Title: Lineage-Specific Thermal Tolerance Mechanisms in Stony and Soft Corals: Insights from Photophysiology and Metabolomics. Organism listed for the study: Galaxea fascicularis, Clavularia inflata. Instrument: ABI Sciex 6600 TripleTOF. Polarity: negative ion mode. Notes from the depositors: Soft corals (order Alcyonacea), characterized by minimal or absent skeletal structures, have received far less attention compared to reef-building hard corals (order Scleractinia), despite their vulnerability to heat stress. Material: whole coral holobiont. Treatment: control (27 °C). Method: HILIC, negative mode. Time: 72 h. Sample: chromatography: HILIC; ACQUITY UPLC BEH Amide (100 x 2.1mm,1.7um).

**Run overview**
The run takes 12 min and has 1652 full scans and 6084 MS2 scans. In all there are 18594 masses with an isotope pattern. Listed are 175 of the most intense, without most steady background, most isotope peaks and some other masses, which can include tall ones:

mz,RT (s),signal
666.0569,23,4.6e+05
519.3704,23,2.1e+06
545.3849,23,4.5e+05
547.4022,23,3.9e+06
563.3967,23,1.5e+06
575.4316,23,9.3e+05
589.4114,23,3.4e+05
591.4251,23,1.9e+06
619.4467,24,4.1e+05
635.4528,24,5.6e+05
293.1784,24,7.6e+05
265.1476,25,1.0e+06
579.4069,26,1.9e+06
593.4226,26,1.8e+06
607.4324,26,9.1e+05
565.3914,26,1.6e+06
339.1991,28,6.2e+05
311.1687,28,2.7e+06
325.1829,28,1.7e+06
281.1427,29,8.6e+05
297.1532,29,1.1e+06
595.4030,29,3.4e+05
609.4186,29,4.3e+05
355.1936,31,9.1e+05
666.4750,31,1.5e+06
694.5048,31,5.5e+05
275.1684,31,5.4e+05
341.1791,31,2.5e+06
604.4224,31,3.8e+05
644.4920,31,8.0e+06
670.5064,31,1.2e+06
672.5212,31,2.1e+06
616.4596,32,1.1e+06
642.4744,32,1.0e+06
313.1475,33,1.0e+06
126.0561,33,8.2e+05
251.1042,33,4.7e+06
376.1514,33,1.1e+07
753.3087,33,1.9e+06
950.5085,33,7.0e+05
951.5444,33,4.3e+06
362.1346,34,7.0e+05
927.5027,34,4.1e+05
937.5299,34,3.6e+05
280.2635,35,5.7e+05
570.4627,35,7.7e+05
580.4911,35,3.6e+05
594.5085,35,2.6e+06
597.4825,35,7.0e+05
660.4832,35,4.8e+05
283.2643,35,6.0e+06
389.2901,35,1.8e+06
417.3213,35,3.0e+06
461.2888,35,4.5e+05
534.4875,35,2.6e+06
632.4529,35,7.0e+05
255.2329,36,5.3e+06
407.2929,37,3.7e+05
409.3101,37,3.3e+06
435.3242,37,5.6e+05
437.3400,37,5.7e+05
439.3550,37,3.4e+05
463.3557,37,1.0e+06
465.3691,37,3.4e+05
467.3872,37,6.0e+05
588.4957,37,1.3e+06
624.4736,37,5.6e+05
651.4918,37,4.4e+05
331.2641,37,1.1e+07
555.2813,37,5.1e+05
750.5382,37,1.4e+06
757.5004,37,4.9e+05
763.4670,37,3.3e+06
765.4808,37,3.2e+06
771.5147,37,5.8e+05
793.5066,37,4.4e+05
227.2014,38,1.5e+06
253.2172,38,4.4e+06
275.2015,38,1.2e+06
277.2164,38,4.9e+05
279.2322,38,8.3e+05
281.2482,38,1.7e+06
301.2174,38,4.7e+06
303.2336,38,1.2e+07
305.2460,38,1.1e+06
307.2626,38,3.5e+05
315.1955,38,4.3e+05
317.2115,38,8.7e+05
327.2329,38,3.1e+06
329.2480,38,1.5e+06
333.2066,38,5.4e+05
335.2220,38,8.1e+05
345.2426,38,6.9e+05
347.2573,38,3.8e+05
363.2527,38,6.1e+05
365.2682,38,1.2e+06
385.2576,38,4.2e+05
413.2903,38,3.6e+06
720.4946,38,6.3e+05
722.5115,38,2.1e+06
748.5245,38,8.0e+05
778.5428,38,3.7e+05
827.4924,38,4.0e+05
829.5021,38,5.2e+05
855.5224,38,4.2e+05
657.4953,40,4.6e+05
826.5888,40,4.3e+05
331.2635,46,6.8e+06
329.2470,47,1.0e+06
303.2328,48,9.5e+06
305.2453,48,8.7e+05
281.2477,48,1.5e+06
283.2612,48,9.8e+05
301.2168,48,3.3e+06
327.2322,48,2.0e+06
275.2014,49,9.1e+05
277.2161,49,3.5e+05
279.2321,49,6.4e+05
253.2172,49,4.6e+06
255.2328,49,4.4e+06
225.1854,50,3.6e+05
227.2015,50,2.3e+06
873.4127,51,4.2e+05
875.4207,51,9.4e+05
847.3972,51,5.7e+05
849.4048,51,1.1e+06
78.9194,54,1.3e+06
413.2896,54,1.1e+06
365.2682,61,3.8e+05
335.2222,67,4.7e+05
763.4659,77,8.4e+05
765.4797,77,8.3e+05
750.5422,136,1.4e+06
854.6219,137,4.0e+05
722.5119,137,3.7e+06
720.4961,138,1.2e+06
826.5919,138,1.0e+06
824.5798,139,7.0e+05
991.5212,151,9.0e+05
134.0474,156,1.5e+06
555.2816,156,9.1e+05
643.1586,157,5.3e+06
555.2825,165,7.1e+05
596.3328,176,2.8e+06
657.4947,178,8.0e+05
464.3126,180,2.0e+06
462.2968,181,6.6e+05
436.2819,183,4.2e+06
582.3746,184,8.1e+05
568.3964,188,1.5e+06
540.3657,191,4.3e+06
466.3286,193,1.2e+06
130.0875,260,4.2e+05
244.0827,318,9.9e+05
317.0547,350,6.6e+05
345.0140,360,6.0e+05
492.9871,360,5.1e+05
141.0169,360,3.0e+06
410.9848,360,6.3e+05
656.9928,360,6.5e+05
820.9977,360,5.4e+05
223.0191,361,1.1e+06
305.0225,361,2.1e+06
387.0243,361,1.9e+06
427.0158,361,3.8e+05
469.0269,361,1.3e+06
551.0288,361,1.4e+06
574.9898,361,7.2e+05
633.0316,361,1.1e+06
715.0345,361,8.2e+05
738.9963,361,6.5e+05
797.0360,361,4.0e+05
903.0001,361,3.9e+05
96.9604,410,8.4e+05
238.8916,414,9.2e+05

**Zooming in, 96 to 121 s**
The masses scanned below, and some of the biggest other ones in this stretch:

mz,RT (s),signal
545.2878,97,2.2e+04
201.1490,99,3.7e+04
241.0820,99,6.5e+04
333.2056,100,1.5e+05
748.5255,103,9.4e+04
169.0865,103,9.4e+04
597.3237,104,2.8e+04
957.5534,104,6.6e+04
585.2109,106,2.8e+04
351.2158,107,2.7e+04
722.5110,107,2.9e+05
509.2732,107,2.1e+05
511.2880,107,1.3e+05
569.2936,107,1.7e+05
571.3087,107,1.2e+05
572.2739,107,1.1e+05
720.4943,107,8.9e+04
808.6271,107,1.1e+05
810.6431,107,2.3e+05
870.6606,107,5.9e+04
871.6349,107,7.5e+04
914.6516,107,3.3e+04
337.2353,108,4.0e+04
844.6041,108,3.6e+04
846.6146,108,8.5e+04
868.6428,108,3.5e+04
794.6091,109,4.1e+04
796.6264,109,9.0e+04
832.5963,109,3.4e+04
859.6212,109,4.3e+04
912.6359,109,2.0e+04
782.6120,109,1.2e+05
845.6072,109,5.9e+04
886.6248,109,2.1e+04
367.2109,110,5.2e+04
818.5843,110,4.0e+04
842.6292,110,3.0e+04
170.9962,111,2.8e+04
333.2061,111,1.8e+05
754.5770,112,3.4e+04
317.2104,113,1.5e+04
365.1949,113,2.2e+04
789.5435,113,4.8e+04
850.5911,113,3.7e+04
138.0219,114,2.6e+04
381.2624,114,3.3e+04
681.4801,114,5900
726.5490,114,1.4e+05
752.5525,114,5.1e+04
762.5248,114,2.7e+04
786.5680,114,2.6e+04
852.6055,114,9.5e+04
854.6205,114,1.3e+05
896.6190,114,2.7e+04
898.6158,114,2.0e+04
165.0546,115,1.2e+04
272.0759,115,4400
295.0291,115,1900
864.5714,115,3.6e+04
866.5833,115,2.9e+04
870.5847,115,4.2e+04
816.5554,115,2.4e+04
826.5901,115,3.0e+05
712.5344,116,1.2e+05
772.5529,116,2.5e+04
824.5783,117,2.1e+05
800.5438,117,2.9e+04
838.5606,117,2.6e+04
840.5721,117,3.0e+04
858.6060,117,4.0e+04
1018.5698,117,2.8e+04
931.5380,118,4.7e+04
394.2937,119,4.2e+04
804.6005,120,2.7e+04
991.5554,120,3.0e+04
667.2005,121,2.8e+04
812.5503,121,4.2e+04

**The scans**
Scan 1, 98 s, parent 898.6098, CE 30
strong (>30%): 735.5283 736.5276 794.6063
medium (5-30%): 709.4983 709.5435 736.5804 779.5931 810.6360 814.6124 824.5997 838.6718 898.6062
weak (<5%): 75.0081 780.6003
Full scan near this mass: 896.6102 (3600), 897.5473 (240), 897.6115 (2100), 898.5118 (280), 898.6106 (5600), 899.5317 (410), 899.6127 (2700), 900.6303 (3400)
Tentative composition C49H89NO11P-. Another ion of the same compound would help confirm this. Estimated probability 0.66.

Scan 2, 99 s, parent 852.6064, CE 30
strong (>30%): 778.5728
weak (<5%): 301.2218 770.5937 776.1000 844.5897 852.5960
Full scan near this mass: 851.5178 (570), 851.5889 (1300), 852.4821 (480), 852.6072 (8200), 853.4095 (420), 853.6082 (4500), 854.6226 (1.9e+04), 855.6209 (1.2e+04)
Tentative composition C48H87NO9P-. Estimated probability 0.78.

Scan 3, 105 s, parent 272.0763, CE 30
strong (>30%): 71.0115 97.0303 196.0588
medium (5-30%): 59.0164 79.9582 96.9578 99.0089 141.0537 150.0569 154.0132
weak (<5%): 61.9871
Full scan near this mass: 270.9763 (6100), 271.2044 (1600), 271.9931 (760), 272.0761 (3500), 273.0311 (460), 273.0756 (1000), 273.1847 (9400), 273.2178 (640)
Tentative composition C11H14NO7-.

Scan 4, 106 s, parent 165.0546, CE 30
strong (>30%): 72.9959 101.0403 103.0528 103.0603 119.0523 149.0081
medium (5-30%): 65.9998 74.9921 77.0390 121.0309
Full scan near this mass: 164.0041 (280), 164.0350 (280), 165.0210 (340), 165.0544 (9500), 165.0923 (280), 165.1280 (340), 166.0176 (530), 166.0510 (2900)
Composition C9H9O3-; not identified further. A better scan would help confirm this. Some main peaks are unassigned, so the spectrum may be mixed.

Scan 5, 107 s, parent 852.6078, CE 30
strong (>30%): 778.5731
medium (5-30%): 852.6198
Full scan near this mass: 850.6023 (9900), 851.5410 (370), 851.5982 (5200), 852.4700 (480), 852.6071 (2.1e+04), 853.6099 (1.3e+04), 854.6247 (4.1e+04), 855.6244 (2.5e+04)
Tentative composition C48H85NO9P-. What was isolated is the M+2 isotope of that ion. Estimated probability 0.73.

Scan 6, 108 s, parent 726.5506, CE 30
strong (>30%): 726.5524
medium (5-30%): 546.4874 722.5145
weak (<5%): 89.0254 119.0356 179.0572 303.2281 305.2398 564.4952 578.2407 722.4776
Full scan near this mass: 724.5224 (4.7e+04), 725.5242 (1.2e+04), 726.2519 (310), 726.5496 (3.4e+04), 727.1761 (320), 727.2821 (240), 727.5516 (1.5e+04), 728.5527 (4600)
Precursor loses C6H12O6 to 546.4874. Composition C41H76NO9-; not identified further.

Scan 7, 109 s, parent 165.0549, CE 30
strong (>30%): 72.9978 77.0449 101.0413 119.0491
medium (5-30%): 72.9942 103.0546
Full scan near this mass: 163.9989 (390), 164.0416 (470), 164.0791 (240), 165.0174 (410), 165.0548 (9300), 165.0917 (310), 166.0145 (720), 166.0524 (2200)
Precursor loses CH2O2 to 119.0491. Composition C9H9O3-; not identified further. A better scan would help confirm this. Some main peaks are unassigned, so the spectrum may be mixed.

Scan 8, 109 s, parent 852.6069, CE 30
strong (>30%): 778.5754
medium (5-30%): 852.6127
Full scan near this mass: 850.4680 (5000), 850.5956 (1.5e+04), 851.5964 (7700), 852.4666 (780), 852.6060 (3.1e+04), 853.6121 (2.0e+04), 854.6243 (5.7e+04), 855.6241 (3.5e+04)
Tentative composition C48H87NO9P-. Estimated probability 0.78.

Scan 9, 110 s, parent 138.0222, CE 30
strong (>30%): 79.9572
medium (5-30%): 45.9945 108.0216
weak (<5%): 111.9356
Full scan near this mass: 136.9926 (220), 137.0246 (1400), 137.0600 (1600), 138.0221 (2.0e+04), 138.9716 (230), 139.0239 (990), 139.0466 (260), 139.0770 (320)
[M-H]- of C3H9NO3S; best candidate, uncertain: Homotaurine, NCCCS(=O)(=O)O. Estimated probability 0.52.
Possible structures for C3H9NO3S [M-H]- (probability): 52% Homotaurine, NCCCS(=O)(=O)O; 9% N-Methyltaurine, CNCCS(=O)(=O)O; 39% something else

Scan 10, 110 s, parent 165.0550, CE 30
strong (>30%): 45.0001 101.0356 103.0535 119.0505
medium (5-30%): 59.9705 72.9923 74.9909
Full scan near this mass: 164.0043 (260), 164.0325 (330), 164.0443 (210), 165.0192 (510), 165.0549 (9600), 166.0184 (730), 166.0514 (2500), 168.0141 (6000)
Precursor loses CH2O2 to 119.0505. Composition C9H9O3-; not identified further. A better scan would help confirm this. Some main peaks are unassigned, so the spectrum may be mixed.

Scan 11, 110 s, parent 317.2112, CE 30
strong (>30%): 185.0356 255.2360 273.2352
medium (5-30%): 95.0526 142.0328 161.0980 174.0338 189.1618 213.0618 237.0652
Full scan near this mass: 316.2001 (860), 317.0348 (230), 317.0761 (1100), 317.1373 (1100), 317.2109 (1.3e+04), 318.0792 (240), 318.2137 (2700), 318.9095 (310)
Tentative composition C20H29O3-. Some main peaks are unassigned, so the spectrum may be mixed.

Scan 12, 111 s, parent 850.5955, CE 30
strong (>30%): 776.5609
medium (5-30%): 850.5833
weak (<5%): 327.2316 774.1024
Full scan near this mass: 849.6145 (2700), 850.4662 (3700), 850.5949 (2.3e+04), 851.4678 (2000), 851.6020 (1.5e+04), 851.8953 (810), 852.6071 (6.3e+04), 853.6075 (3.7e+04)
Probably PC O-38:6, C46H82NO7P, as [M+CH3COO]-. Estimated probability 0.85.

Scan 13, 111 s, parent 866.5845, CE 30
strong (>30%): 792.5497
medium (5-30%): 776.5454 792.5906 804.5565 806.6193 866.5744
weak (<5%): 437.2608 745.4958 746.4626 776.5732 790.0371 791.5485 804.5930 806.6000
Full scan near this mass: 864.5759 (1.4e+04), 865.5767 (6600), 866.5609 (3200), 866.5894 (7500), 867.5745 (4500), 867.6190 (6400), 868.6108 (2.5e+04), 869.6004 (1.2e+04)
Tentative composition C48H83NO10P-. What was isolated is the M+2 isotope of that ion. Estimated probability 0.56.

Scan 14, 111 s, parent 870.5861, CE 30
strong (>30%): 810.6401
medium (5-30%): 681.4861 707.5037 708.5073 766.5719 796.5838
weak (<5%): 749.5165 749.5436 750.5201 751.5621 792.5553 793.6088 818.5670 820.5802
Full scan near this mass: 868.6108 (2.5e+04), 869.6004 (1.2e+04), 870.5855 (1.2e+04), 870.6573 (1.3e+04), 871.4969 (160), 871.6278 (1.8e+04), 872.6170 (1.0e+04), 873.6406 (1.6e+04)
Composition C47H85NO11P-; not identified further. Another ion of the same compound would help confirm this. Some main peaks are unassigned, so the spectrum may be mixed. The spectrum may be mixed.

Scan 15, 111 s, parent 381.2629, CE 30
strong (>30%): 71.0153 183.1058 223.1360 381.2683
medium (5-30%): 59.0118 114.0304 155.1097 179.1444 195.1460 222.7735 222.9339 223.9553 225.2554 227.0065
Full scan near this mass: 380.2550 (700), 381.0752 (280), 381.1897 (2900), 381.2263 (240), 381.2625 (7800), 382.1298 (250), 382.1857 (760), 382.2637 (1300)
Tentative composition C22H37O5-. Some main peaks are unassigned, so the spectrum may be mixed.

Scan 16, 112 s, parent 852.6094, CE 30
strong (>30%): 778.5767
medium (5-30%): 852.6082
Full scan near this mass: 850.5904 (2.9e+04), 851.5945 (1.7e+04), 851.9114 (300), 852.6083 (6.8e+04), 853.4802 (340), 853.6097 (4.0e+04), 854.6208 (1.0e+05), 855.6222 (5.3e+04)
Probably PC O-38:5, C46H84NO7P, as [M+CH3COO]-. Estimated probability 0.78.

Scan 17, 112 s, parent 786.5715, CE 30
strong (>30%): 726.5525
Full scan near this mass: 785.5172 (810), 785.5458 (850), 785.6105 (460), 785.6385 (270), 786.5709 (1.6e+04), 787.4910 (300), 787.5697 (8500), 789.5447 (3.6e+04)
Appears at about the same time as scan 6, and the two masses fit one molecule, C41H77NO9, as [M-H]- there and [M+CH3COO]- here. The ion is then C43H80NO11-.

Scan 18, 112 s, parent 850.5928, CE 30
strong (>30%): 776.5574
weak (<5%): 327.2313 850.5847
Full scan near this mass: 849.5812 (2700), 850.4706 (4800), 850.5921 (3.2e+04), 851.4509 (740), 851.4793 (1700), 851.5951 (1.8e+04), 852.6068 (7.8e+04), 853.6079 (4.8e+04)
Probably PC O-38:6, C46H82NO7P, as [M+CH3COO]-. Estimated probability 0.85.

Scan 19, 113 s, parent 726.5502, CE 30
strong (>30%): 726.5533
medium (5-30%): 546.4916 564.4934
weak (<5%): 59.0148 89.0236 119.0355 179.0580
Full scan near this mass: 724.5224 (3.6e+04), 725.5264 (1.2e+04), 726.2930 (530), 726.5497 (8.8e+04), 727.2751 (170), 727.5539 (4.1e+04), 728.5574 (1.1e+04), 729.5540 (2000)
Ion C41H76NO9-, likely [M-H]- of C41H77NO9; structure open. Estimated probability 0.98.

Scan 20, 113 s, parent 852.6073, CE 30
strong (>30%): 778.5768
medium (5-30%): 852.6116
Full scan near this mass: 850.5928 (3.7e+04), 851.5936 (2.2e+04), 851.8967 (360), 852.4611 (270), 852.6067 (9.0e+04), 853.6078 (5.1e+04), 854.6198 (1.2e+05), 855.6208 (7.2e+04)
Probably PC O-38:5, C46H84NO7P, as [M+CH3COO]-. Estimated probability 0.78.

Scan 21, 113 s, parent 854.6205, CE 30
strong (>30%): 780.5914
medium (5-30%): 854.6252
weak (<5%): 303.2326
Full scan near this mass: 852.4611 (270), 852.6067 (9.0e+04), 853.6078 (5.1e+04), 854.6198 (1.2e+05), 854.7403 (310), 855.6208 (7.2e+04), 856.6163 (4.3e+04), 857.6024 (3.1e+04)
Ion C48H89NO9P-, likely [M+CH3COO]- of C46H86NO7P; structure open. Estimated probability 0.84.

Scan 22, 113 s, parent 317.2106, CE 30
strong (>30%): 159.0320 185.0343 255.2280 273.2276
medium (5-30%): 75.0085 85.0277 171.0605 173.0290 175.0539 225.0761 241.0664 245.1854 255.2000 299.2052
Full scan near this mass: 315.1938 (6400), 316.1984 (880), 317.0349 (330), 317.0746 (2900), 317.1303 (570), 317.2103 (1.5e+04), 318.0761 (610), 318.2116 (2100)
Composition C20H29O3-; not identified further. A better scan would help confirm this. Some main peaks are unassigned, so the spectrum may be mixed.

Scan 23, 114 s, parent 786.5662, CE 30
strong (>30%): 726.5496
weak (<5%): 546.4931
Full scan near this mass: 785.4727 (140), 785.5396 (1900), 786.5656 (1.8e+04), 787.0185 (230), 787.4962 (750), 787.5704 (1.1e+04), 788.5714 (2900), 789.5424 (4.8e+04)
Appears at about the same time as scan 19, and together they fit one molecule, C41H77NO9, as [M-H]- there and [M+CH3COO]- here. The ion is then C43H80NO11-.

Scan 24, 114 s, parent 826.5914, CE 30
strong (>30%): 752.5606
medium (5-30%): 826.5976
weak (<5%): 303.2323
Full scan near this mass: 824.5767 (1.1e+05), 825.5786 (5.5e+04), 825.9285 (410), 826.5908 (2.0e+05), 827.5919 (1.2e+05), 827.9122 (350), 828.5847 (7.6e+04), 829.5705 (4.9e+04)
Ion C46H85NO9P-, likely [M+CH3COO]- of C44H82NO7P; structure open. Estimated probability 0.92.

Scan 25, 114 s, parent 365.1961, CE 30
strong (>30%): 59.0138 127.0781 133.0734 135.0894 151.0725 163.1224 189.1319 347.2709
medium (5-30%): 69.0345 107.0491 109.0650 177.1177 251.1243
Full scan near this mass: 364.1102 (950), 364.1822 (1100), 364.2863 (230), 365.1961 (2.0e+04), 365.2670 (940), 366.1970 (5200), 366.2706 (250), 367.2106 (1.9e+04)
Tentative composition C20H29O6-. Some main peaks are unassigned, so the spectrum may be mixed.

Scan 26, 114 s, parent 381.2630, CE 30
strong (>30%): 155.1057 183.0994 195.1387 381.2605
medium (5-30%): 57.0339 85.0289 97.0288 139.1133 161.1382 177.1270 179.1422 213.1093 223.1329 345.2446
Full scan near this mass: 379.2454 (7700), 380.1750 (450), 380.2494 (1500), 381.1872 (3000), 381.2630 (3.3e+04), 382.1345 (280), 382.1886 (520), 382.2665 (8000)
Precursor loses 2 H2O to 345.2446. Fragments with one fitting formula: 139.1133 C9H15O-, 85.0289 C4H5O2-, 57.0339 C3H5O-. No confident formula. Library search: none.

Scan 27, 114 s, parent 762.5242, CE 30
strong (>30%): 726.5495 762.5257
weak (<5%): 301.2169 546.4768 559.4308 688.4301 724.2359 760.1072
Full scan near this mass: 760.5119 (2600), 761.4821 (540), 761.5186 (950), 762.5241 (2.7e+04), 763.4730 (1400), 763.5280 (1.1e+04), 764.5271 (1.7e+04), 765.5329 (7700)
Appears at about the same time as scan 19, and together they fit one molecule, C41H77NO9, as [M-H]- there and [M+Cl]- here. Precursor loses HCl to 726.5495. Probably HexCer 35:2;O3, C41H77NO9, as [M+Cl]-. Another ion of the same compound would help confirm this. Estimated probability 0.85.

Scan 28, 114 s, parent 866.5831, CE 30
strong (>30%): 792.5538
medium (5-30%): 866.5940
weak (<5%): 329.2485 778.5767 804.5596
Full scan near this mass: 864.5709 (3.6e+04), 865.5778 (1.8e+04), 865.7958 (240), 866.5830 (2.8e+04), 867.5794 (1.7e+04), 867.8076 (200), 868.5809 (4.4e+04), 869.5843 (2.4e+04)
Tentatively the lipid PC 38:6 (C46H80NO8P, [M+CH3COO]-). What was isolated is the M+2 isotope of that ion. Estimated probability 0.69.

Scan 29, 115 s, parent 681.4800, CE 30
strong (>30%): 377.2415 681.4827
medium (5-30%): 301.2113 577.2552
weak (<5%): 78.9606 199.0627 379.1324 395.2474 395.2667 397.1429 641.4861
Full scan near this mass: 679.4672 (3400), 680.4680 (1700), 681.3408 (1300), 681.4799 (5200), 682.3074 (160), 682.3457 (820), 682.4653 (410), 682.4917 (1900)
Tentative composition C39H70O7P-. A better scan would help confirm this.

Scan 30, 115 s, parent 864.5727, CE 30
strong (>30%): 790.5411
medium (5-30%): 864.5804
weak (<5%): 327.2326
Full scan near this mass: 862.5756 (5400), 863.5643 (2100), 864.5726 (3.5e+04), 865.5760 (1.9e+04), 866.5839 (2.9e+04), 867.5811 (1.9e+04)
Probably PC 38:6, C46H80NO8P, as [M+CH3COO]-. Estimated probability 0.84.

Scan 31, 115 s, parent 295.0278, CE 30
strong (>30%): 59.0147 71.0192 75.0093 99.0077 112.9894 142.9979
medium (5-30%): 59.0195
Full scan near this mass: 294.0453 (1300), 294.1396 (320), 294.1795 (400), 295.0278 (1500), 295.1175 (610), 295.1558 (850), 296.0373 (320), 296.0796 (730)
Ion C9H11O11-, likely [M-H]- of C9H12O11; structure open. A better scan would help confirm this. Estimated probability 0.74. The spectrum may be mixed.

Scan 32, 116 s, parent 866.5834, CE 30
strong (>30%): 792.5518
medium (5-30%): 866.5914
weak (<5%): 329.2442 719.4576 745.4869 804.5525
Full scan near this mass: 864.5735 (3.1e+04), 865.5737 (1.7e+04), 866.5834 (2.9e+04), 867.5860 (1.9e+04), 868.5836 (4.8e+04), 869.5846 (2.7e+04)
Tentatively the lipid PC 38:6 (C46H80NO8P, [M+CH3COO]-). What was isolated is the M+2 isotope of that ion. Estimated probability 0.64.

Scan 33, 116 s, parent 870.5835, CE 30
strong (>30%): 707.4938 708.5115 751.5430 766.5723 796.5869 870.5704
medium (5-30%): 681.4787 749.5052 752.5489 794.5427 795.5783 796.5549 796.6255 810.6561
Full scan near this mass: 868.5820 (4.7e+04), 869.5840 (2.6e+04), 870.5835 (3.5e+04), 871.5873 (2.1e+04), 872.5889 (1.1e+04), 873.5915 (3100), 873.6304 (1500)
Precursor loses C2H2O3 to 796.5869. Tentative composition C47H85NO11P-. Another ion of the same compound would help confirm this. Estimated probability 0.79.

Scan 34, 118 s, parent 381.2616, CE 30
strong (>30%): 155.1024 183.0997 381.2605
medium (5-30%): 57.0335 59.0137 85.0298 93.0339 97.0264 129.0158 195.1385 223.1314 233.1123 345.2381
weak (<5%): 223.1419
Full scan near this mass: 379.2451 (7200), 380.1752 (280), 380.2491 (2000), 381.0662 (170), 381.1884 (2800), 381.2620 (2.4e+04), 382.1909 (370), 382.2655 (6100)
Fragments with one fitting formula: 85.0298 C4H5O2-, 59.0137 C2H3O2-, 57.0335 C3H5O-. No confident formula. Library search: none.

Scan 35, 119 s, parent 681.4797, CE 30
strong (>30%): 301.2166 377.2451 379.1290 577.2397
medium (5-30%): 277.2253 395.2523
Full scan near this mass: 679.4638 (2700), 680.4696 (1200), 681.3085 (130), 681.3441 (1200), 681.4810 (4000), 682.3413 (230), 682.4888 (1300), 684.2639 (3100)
Probably PA O-36:4, C39H71O7P, as [M-H]-. A better scan would help confirm this. Estimated probability 0.72.

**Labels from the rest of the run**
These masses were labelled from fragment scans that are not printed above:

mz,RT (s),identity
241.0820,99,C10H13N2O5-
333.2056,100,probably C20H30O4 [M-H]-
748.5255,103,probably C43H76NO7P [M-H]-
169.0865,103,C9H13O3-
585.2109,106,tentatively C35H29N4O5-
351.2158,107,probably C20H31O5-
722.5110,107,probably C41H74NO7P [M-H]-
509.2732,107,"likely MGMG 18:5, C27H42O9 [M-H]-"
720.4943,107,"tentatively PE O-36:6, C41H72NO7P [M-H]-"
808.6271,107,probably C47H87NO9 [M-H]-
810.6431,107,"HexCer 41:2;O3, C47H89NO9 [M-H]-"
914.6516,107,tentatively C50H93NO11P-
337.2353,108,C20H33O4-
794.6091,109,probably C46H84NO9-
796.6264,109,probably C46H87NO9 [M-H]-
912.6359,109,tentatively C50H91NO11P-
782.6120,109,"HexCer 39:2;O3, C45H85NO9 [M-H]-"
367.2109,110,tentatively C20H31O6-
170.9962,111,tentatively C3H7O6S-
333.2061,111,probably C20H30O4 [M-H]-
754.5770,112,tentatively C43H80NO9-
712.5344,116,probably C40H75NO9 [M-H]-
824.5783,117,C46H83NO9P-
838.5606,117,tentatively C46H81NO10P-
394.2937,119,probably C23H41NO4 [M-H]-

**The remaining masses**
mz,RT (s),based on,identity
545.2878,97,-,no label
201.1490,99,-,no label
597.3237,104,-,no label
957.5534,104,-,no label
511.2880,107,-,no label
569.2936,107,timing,probably [M+CH3COO]- of the molecule that gives 509.2732 (likely MGMG 18:5)
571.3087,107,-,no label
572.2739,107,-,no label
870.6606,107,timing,probably [M+CH3COO]- of the molecule that gives 810.6431 (HexCer 41:2;O3)
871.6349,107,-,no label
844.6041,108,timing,probably [M+Cl]- of the molecule that gives 808.6271 (C47H87NO9)
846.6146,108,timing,probably [M+Cl]- of the molecule that gives 810.6431 (HexCer 41:2;O3)
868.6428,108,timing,probably [M+CH3COO]- of the molecule that gives 808.6271 (C47H87NO9)
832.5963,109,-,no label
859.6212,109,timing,probably [M+NO3]- of the molecule that gives 796.6264 (C46H87NO9)
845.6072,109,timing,probably [M+NO3]- of the molecule that gives 782.6120 (HexCer 39:2;O3)
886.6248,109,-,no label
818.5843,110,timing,probably [M+Cl]- of the molecule that gives 782.6120 (HexCer 39:2;O3)
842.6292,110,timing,probably [M+CH3COO]- of the molecule that gives 782.6120 (HexCer 39:2;O3)
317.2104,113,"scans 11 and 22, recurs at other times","tentatively C20H29O3- (the spectrum may be mixed) (perhaps background, or a peak's tail)"
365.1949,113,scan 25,tentatively C20H29O6- (the spectrum may be mixed)
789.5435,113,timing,probably [M+NO3]- of the molecule that gives 762.5248 (likely HexCer 35:2;O3)
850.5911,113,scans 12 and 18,"likely PC O-38:6, C46H82NO7P [M+CH3COO]-"
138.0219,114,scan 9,"tentatively Homotaurine, C3H9NO3S [M-H]-"
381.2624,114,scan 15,tentatively C22H37O5- (the spectrum may be mixed)
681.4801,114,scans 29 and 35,"likely PA O-36:4, C39H71O7P [M-H]-"
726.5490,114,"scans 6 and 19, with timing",probably [M-H]- of the molecule that gives 762.5248 (likely HexCer 35:2;O3)
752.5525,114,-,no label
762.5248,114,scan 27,"likely HexCer 35:2;O3, C41H77NO9 [M+Cl]-"
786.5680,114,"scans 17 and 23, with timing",probably [M+CH3COO]- of the molecule that gives 762.5248 (likely HexCer 35:2;O3)
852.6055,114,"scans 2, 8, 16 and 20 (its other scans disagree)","likely PC O-38:5, C46H84NO7P [M+CH3COO]-"
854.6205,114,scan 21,probably C46H86NO7P [M+CH3COO]-
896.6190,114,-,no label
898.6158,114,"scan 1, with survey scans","probably an isotope peak of 896.6190, and not the ion that its scan alone suggests"
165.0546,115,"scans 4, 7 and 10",probably C9H9O3- (the spectrum may be mixed)
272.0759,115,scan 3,tentatively C11H14NO7-
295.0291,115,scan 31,probably C9H12O11 [M-H]- (the spectrum may be mixed)
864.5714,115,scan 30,"likely PC 38:6, C46H80NO8P [M+CH3COO]-"
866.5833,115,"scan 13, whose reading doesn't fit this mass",no label
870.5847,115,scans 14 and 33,probably C47H85NO11P- (the spectrum may be mixed)
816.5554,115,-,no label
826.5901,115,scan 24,probably C44H82NO7P [M+CH3COO]-
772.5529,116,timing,probably [M+CH3COO]- of the molecule that gives 712.5344 (C40H75NO9)
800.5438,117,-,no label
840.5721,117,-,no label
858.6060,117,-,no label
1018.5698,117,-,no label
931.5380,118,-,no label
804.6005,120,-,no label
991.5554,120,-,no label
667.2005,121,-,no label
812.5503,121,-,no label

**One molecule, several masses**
- At 107 s, 3 masses probably come from one molecule, HexCer 41:2;O3 (C47H89NO9): 810.6431 [M-H]-, 870.6606 [M+CH3COO]- and 846.6146 [M+Cl]-.
- At 107 s, 2 masses probably come from one molecule, likely MGMG 18:5 (C27H42O9): 509.2732 [M-H]- and 569.2936 [M+CH3COO]-.
- At 107 s, 3 masses probably come from one molecule, C47H87NO9: 808.6271 [M-H]-, 868.6428 [M+CH3COO]- and 844.6041 [M+Cl]-.
- At 109 s, 2 masses probably come from one molecule, C46H87NO9: 796.6264 [M-H]- and 859.6212 [M+NO3]-.
- At 109 s, 4 masses probably come from one molecule, HexCer 39:2;O3 (C45H85NO9): 782.6120 [M-H]-, 842.6292 [M+CH3COO]-, 818.5843 [M+Cl]- and 845.6072 [M+NO3]-.
- At 114 s, 4 masses probably come from one molecule, likely HexCer 35:2;O3 (C41H77NO9): 762.5248 [M+Cl]-, 726.5490 [M-H]-, 786.5680 [M+CH3COO]- and 789.5435 [M+NO3]-.
- At 116 s, 2 masses probably come from one molecule, C40H75NO9: 712.5344 [M-H]- and 772.5529 [M+CH3COO]-.